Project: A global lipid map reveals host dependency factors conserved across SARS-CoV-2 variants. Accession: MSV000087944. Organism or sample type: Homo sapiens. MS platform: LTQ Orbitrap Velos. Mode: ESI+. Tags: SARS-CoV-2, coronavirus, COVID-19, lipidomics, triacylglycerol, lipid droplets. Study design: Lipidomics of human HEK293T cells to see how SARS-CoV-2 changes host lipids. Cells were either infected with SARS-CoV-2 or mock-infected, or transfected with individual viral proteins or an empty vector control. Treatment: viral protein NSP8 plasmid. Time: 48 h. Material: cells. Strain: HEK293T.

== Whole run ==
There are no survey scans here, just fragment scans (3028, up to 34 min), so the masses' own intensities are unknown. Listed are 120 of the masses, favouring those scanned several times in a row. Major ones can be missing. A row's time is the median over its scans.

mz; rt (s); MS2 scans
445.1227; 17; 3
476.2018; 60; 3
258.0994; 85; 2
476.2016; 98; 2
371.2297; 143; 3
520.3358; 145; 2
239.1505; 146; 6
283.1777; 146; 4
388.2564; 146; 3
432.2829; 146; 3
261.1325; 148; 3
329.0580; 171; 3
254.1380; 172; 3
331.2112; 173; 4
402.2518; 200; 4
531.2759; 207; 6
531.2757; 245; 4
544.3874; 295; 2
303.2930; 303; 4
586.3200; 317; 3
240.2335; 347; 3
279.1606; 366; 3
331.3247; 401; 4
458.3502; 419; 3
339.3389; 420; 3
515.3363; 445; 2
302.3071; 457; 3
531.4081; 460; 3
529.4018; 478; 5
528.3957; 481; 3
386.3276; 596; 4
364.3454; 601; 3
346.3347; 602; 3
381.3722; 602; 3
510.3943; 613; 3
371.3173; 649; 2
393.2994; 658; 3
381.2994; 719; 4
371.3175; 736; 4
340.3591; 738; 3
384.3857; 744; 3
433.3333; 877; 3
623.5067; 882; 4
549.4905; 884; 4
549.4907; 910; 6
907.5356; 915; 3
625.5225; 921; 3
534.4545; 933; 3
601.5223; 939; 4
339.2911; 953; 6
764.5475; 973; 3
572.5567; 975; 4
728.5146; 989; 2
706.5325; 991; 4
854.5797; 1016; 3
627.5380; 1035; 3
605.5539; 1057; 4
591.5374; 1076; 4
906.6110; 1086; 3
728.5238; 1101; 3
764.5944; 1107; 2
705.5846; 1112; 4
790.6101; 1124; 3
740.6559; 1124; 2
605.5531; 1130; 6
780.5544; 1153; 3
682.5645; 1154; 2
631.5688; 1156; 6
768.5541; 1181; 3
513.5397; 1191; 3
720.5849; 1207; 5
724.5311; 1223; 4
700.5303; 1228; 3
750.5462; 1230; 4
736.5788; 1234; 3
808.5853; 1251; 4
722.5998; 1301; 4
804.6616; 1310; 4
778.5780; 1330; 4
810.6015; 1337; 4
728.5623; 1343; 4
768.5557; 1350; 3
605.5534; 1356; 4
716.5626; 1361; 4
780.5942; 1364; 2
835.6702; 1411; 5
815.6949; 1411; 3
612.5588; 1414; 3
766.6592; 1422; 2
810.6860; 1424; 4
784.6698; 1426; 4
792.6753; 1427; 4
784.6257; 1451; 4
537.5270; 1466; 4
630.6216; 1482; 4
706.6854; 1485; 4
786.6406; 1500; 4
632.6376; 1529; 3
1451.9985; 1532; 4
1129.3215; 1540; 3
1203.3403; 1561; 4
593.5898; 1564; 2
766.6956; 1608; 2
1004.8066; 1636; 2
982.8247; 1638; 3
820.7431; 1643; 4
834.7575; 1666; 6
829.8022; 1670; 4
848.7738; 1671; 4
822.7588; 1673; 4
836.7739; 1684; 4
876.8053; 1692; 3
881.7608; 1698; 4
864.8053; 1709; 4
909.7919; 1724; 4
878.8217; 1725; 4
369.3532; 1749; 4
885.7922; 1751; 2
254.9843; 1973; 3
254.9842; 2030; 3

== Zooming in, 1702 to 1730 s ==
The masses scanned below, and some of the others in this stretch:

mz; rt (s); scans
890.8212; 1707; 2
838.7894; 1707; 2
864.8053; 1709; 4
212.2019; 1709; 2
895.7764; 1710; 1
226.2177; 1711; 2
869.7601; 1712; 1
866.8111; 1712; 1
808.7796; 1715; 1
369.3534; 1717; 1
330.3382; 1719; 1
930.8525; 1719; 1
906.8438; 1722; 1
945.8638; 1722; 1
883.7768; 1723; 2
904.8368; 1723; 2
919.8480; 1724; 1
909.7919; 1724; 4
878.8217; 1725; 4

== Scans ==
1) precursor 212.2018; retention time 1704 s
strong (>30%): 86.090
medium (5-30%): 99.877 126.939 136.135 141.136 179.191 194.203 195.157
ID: Tentative composition C13H26NO+. Some main peaks are unassigned, so the spectrum may be mixed.

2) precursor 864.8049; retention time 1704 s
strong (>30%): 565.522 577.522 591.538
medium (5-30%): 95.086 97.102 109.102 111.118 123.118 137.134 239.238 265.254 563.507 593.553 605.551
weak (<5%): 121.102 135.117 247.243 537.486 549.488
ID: Level 3: TG 51:1 | C54H102O6 | [M+NH4]+.
Assigned peaks: 95.086 = C7H11+; 97.102 = C7H13+; 109.102 = C8H13+; 111.118 = C8H15+; 121.102 = C9H13+; 123.118 = C9H15+; 135.117 = C10H15+; 137.134 = C10H17+; 239.238 = C16H31O+; 247.243 = C18H31+; 265.254 = C18H33O+; 563.507 = C36H67O4+; 565.522 = C36H69O4+; 577.522 = C37H69O4+; 591.538 = C38H71O4+; 593.553 = C38H73O4+

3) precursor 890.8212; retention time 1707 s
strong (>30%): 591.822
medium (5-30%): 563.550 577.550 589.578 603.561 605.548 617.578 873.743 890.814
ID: Tentative composition C56H108NO6+. This scan alone may not settle the call.

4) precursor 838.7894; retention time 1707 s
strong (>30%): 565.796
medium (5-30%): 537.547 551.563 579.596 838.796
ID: Composition C52H104NO6+; not identified further. This scan alone may not settle the call. Some main peaks are unassigned, so the spectrum may be mixed.

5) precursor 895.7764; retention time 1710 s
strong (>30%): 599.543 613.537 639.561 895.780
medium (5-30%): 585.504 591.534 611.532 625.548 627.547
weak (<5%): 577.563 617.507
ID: Composition C56H104NaO6+; not identified further. This scan alone may not settle the call.

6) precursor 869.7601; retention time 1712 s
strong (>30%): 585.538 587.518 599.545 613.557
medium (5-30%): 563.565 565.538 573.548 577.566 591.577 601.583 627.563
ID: Elutes with scan 2, and together they fit one molecule, C54H102O6, as [M+NH4]+ there and [M+Na]+ here. The ion is then C54H102NaO6+.
Assigned peaks: 573.548 = C35H73O5+; 599.545 = C40H71O3+; 613.557 = C39H74NaO3+

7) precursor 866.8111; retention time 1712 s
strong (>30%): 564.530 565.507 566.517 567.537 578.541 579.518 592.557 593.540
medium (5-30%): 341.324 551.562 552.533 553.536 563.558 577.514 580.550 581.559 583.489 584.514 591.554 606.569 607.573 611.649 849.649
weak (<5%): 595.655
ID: Composition C54H106NO6+; not identified further. The selected precursor is its M+2 isotope peak.

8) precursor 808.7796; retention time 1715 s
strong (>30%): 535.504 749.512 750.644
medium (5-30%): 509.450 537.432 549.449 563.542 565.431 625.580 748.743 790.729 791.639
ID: Tentative composition C51H102NO5+. Some main peaks are unassigned, so the spectrum may be mixed.

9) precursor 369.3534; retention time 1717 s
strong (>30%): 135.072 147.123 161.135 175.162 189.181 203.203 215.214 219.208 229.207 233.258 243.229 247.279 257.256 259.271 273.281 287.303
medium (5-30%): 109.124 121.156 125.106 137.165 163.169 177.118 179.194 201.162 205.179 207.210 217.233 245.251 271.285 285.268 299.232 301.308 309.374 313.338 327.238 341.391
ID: Composition C27H45+; not identified further. This scan alone may not settle the call. Some main peaks are unassigned, so the spectrum may be mixed.

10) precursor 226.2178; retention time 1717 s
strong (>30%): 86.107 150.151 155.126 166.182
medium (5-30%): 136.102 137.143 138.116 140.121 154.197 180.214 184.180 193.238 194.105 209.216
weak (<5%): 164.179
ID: Tentative composition C14H28NO+. This scan alone may not settle the call. Some main peaks are unassigned, so the spectrum may be mixed.

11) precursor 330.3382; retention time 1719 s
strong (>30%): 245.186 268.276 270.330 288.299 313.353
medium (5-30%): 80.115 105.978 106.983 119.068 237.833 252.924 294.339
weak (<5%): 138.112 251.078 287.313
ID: Composition C20H44NO2+; not identified further. Some main peaks are unassigned, so the spectrum may be mixed.

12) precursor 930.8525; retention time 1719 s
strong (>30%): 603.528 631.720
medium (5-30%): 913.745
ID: Composition C59H112NO6+; not identified further.

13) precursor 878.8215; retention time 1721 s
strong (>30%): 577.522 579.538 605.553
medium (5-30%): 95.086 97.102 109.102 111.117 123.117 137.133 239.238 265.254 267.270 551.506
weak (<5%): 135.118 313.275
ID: triacylglycerol; TG 52:1; C55H104O6; [M+NH4]+.
Assigned peaks: 95.086 = C7H11+; 97.102 = C7H13+; 109.102 = C8H13+; 111.117 = C8H15+; 123.117 = C9H15+; 135.118 = C10H15+; 137.133 = C10H17+; 239.238 = C16H31O+; 265.254 = C18H33O+; 267.270 = C18H35O+; 313.275 = C19H37O3+; 551.506 = C35H67O4+; 577.522 = C37H69O4+; 579.538 = C37H71O4+; 605.553 = C39H73O4+

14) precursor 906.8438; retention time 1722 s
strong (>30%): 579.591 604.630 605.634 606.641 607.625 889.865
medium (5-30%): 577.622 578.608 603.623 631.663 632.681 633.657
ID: Composition C57H110NO6+; not identified further. The selected precursor is its M+2 isotope peak.

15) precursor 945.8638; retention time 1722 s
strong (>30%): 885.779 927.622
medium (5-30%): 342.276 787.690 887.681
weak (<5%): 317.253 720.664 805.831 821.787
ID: Tentative composition C59H113N2O6+. This ion alone may not settle the call.

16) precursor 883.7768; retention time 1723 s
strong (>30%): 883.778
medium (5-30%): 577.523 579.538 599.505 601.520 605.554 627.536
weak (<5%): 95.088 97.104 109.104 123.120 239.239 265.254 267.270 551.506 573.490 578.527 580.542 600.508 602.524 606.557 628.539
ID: Elutes with scan 13, and together they fit one molecule, C55H104O6, as [M+NH4]+ there and [M+Na]+ here. That would make the ion C55H104NaO6+.
Assigned peaks: 239.239 = C16H31O+; 265.254 = C18H33O+; 267.270 = C18H35O+; 577.523 = C37H69O4+; 579.538 = C37H71O4+; 599.505 = C37H68NaO4+; 601.520 = C37H70NaO4+; 605.554 = C39H73O4+; 627.536 = C39H72NaO4+; 883.778 = C55H104NaO6+ (precursor)

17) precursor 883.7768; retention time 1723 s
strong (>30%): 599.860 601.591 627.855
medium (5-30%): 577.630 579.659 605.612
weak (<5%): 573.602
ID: Appears at about the same time as scan 13, and the two masses fit one molecule, C55H104O6, as [M+NH4]+ there and [M+Na]+ here. The ion is then C55H104NaO6+.

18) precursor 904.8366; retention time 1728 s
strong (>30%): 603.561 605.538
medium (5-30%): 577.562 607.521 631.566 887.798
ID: Composition C57H110NO6+; not identified further.

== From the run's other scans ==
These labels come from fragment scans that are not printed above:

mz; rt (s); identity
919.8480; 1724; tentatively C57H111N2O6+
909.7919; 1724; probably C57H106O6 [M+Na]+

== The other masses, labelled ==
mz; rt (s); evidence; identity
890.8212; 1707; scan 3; tentatively C56H108NO6+
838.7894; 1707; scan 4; probably C52H104NO6+ (the spectrum may be mixed)
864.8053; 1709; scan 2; TG 51:1, C54H102O6 [M+NH4]+
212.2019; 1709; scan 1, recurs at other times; tentatively C13H26NO+ (the spectrum may be mixed) (perhaps background, or a peak's tail)
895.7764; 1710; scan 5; probably C56H104NaO6+
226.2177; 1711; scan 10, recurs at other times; tentatively C14H28NO+ (the spectrum may be mixed) (perhaps background, or a peak's tail)
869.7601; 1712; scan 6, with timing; probably [M+Na]+ of the molecule that gives 864.8053 (TG 51:1)
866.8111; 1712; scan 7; perhaps an isotope peak of C54H106NO6+
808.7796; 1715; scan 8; tentatively C51H102NO5+ (the spectrum may be mixed)
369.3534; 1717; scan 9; probably C27H45+ (the spectrum may be mixed)
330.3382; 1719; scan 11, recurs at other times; probably C20H44NO2+ (the spectrum may be mixed) (perhaps background, or a peak's tail)
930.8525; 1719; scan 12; probably C59H112NO6+
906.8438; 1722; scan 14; perhaps an isotope peak of C57H110NO6+
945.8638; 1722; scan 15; tentatively C59H113N2O6+
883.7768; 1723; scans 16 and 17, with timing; probably [M+Na]+ of the molecule that gives 878.8217 (TG 52:1)
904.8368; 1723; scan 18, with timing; probably [M+NH4]+ of the molecule that gives 909.7919 (C57H106O6)
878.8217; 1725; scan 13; TG 52:1, C55H104O6 [M+NH4]+

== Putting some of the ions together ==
- At 1709 s, 2 masses probably come from one molecule, TG 51:1 (C54H102O6): 864.8053 [M+NH4]+ and 869.7601 [M+Na]+.
- At 1724 s, 2 masses probably come from one molecule, C57H106O6: 909.7919 [M+Na]+ and 904.8368 [M+NH4]+.
- At 1725 s, 2 masses probably come from one molecule, TG 52:1 (C55H104O6): 878.8217 [M+NH4]+ and 883.7768 [M+Na]+.